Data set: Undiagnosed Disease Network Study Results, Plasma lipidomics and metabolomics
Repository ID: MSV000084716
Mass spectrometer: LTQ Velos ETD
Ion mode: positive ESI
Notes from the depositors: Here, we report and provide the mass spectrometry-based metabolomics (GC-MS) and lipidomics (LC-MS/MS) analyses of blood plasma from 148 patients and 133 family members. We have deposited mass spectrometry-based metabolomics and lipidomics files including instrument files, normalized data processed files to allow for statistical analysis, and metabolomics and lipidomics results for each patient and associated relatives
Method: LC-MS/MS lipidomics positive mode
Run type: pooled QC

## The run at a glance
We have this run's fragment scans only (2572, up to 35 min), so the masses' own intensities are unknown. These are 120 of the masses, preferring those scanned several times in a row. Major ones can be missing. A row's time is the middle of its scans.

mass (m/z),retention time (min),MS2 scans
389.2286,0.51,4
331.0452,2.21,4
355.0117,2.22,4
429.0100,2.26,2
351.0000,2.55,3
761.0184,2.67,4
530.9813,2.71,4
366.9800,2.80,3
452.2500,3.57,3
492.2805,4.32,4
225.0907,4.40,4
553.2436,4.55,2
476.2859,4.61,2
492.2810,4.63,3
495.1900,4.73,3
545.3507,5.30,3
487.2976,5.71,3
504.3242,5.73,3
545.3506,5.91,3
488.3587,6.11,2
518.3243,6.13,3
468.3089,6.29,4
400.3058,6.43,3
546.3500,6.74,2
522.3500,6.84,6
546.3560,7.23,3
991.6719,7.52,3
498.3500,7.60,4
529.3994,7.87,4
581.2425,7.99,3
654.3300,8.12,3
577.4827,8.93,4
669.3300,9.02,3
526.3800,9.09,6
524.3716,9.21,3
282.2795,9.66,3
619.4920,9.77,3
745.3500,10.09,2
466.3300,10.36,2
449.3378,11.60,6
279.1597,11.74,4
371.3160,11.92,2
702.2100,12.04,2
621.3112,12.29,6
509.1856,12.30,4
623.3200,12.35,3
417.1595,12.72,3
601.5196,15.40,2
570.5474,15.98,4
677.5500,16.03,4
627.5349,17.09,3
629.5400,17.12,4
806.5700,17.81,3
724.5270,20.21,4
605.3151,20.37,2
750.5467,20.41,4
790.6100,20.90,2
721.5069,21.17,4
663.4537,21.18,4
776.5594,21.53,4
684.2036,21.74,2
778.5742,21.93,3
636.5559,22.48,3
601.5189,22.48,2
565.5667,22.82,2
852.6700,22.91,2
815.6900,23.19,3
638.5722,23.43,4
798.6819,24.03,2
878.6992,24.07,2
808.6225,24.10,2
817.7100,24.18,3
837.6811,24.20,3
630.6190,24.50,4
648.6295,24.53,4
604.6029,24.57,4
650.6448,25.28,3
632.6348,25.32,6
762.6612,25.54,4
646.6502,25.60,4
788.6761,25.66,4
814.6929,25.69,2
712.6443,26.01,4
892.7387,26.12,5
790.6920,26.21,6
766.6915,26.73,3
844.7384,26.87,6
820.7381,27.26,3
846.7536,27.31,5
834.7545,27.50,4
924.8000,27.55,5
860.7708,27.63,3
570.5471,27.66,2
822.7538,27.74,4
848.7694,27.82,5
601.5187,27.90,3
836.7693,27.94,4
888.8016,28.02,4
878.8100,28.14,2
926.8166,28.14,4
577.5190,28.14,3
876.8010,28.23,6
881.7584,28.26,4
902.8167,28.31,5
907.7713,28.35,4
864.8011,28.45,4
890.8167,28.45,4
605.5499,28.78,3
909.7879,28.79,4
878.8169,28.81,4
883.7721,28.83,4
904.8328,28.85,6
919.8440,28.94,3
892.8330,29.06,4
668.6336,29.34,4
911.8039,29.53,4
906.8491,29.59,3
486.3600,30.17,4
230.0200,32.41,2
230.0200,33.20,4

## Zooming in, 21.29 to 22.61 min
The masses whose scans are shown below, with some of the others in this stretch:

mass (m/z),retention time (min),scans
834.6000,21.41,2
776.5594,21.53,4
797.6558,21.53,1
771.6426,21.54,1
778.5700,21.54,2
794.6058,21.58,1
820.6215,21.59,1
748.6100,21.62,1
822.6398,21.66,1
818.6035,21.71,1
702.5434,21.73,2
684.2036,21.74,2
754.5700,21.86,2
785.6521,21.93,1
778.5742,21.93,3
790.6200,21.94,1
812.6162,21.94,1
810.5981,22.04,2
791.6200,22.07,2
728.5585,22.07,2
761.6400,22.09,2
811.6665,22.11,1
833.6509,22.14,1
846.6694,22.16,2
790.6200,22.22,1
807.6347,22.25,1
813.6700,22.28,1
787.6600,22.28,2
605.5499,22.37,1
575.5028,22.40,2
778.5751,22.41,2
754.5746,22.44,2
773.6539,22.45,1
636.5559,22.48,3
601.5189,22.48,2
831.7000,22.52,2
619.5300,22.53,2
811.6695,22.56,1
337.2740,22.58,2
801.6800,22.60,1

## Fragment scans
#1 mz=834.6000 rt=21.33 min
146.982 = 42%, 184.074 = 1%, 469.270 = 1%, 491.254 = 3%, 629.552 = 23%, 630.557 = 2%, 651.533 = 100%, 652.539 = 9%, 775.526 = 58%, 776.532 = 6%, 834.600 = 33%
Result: Ion formula probably C46H86NNaO8P+. Likely class: Glycerophospholipids.
Fragment ions: 146.982: C2H5NaO4P+ | 629.552: C41H73O4+ | 775.526: C43H77NaO8P+ (loss of C3H9N) | 834.600: C46H86NNaO8P+ precursor

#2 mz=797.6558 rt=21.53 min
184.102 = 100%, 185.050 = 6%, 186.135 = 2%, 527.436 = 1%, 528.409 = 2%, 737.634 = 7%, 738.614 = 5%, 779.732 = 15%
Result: Tentatively the lipid SM 41:3;O2 (C46H89N2O6P, [M+H]+). This scan alone may not settle the call.
Fragment ions: 737.634: C44H86N2O4P+ (loss of C2H4O2) | 738.614: C44H85NO5P+ (loss of C2H5NO)

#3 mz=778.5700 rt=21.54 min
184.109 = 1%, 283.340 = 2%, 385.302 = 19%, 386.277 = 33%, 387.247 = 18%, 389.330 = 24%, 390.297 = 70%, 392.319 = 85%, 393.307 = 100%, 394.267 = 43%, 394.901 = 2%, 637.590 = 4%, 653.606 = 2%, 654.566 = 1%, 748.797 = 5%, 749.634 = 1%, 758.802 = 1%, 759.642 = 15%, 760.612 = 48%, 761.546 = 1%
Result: Ion formula probably C45H81NO7P+. This scan alone may not settle the call.

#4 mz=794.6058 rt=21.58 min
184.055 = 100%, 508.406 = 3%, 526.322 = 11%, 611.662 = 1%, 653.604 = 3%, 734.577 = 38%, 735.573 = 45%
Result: Ion formula probably C46H85NO7P+. This scan alone may not settle the call. Some main peaks are unassigned, so the spectrum may be mixed.

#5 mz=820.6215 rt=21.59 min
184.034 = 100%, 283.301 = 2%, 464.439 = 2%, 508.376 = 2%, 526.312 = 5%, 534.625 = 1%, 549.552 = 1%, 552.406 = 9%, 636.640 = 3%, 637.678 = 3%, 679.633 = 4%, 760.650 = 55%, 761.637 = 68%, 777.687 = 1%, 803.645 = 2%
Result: Ion formula probably C48H87NO7P+. This scan alone may not settle the call.

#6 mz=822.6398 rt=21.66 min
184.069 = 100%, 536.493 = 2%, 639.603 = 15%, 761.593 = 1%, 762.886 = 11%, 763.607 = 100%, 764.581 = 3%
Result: Ion formula probably C48H89NO7P+. This scan alone may not settle the call.

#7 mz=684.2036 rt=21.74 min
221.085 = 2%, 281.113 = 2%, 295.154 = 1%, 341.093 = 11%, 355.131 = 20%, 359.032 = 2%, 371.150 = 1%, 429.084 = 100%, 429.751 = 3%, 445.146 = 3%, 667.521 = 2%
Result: Likely siloxane background ion. This scan alone may not settle the call.

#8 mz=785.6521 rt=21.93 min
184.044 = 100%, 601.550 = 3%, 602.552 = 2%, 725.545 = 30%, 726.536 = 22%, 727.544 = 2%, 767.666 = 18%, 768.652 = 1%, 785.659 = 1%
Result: Probably SM 40:2;O2, C45H89N2O6P, as [M+H]+.

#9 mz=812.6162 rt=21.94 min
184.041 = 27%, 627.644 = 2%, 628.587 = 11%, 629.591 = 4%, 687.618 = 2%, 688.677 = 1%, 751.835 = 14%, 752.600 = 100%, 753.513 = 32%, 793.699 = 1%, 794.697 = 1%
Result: Ion formula probably C46H87NO8P+. This scan alone may not settle the call.

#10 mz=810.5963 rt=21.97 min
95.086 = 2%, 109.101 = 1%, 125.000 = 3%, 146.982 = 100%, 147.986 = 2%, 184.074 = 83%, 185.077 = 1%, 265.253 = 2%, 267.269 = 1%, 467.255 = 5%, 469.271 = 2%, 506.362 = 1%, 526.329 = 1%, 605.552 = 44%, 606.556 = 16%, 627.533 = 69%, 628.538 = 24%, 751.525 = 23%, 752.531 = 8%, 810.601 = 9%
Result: Ion formula C44H86NNaO8P+; adduct and structure open. This scan alone may not settle the call.
Fragment ions: 146.982: C2H5NaO4P+ | 467.255: C23H41NaO6P+ | 605.552: C39H73O4+ | 751.525: C41H77NaO8P+ (loss of C3H9N) | 810.601: C44H86NNaO8P+ precursor

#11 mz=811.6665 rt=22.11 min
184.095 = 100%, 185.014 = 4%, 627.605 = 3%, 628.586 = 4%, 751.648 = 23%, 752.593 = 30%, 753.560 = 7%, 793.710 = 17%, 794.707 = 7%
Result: Ion formula C47H92N2O6P+; adduct and structure open. This scan alone may not settle the call.

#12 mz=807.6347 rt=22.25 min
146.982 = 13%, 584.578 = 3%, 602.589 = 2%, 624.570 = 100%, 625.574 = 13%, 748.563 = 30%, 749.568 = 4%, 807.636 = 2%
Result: Tentatively the lipid SM 40:2;O2 (C45H89N2O6P, [M+Na]+).
Fragment ions: 146.982: C2H5NaO4P+ | 748.563: C42H80NNaO6P+ (loss of C3H9N) | 807.636: C45H89N2NaO6P+ precursor

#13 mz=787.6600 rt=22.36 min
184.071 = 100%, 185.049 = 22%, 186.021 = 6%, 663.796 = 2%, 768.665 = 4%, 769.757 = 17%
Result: Ion formula probably C45H90N2O6P+. The selected precursor is its M+2 isotope peak.

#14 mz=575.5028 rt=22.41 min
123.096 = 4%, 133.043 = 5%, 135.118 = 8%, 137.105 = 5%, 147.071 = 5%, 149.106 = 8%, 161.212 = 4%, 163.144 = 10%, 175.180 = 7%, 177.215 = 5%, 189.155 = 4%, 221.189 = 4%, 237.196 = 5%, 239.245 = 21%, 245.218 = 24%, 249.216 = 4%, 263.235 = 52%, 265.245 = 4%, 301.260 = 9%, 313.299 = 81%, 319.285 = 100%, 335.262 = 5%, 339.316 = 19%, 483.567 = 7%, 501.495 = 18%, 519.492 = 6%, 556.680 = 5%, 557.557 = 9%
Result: Ion formula probably C37H67O4+.

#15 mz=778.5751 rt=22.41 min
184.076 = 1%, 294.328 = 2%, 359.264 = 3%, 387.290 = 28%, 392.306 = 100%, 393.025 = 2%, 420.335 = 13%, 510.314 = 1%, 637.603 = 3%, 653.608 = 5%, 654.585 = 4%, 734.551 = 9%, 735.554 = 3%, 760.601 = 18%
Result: Ion formula probably C45H81NO7P+.
Fragment ions: 387.290: C25H39O3+ | 654.585: C43H76NO3+ | 734.551: C43H77NO6P+ (loss of C2H4O)

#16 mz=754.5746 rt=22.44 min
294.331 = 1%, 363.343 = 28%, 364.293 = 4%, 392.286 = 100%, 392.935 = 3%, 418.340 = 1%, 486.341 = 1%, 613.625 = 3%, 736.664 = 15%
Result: Ion formula C43H81NO7P+; adduct and structure open. This scan alone may not settle the call.

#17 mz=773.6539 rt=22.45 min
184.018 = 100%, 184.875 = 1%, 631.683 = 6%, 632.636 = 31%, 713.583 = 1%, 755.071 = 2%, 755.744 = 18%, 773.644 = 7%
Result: Ion formula probably C44H90N2O6P+. This scan alone may not settle the call.

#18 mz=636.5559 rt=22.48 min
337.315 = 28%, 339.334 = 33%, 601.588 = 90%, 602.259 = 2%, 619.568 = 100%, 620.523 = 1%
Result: Likely inorganic or metal-containing ion.

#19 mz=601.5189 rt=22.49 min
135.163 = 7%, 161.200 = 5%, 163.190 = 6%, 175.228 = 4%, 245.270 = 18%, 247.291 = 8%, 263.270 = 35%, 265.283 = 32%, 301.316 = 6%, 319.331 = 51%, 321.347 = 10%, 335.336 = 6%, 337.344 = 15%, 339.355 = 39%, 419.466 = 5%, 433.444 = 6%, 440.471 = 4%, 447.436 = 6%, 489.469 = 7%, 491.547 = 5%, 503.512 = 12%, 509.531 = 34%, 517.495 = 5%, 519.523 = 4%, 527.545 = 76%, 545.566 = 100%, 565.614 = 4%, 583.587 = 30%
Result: Ion formula probably C39H69O4+.

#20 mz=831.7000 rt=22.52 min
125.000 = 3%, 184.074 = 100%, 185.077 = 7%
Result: C47H96N2O7P+; most likely C47H95N2O7P as [M+H]+. No structure assigned.
Fragment ions: 184.074: C5H15NO4P+

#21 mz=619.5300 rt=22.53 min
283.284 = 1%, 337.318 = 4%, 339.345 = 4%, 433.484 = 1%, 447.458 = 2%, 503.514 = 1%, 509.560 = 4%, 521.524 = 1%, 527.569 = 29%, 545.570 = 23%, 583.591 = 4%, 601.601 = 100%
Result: Likely inorganic or metal-containing ion.

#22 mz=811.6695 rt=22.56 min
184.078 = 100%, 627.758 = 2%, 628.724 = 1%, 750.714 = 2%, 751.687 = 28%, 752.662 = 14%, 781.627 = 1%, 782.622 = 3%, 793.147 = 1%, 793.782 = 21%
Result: Ion formula probably C47H92N2O6P+. This scan alone may not settle the call. Some main peaks are unassigned, so the spectrum may be mixed.

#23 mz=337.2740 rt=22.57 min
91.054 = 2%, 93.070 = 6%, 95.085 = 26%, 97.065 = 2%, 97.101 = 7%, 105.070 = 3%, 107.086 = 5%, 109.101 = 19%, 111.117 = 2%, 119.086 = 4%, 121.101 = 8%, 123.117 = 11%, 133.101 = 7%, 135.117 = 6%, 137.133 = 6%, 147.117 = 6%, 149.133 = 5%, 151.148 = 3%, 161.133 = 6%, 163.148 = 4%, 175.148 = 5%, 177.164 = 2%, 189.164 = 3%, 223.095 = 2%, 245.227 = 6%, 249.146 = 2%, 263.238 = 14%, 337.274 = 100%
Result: Tentatively the lipid MG 18:2 (C21H38O4, [M+H-H2O]+).
Fragment ions: 91.054: C7H7+ | 93.070: C7H9+ | 95.085: C7H11+ | 97.065: C6H9O+ | 97.101: C7H13+ | 105.070: C8H9+ | 107.086: C8H11+ | 109.101: C8H13+ | 111.117: C8H15+ | 119.086: C9H11+ | 121.101: C9H13+ | 123.117: C9H15+ | 133.101: C10H13+ | 135.117: C10H15+ | 137.133: C10H17+ | 147.117: C11H15+ | 149.133: C11H17+ | 151.148: C11H19+ | 161.133: C12H17+ | 163.148: C12H19+ | 175.148: C13H19+ | 177.164: C13H21+ | 189.164: C14H21+ | 245.227: C18H29+ (loss of C3H8O3) | 263.238: C18H31O+ (loss of C3H6O2) | 337.274: C21H37O3+ precursor

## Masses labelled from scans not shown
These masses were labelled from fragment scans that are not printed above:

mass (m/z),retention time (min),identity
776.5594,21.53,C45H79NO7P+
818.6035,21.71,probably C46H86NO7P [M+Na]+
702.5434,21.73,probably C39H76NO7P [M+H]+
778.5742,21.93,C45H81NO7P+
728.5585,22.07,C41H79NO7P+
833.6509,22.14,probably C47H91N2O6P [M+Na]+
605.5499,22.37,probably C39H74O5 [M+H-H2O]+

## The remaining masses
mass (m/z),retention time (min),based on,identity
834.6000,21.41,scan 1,tentatively C46H86NNaO8P+
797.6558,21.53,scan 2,"tentatively SM 41:3;O2, C46H89N2O6P [M+H]+"
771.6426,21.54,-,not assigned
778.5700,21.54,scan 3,tentatively C45H81NO7P+
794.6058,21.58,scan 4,tentatively C46H85NO7P+ (the spectrum may be mixed)
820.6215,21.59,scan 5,tentatively C48H87NO7P+
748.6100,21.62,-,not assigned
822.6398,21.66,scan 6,tentatively C48H89NO7P+
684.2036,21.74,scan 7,probably a siloxane background ion
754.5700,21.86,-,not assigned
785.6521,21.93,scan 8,"likely SM 40:2;O2, C45H89N2O6P [M+H]+"
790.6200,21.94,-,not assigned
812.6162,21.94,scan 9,tentatively C46H87NO8P+
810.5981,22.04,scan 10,probably C44H86NNaO8P+
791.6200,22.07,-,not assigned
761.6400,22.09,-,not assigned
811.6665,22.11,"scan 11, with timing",probably [M+H]+ of the molecule that gives 833.6509 (C47H91N2O6P)
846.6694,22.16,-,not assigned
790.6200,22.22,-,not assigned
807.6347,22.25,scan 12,"tentatively SM 40:2;O2, C45H89N2O6P [M+Na]+"
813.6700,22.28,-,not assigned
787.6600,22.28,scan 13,perhaps an isotope peak of C45H90N2O6P+
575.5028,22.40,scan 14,tentatively C37H67O4+
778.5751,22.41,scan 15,tentatively C45H81NO7P+
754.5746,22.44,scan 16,probably C43H81NO7P+
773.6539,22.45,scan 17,tentatively C44H90N2O6P+
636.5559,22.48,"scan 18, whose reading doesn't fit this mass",not assigned
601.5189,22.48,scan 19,tentatively C39H69O4+
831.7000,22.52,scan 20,probably C47H95N2O7P [M+H]+
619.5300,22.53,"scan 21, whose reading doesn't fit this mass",not assigned
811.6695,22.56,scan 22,tentatively C47H92N2O6P+ (the spectrum may be mixed)
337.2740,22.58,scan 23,"tentatively MG 18:2, C21H38O4 [M+H-H2O]+"
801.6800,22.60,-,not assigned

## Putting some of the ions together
- At 22.14 min, 2 masses probably come from one molecule, C47H91N2O6P: 833.6509 [M+Na]+ and 811.6665 [M+H]+.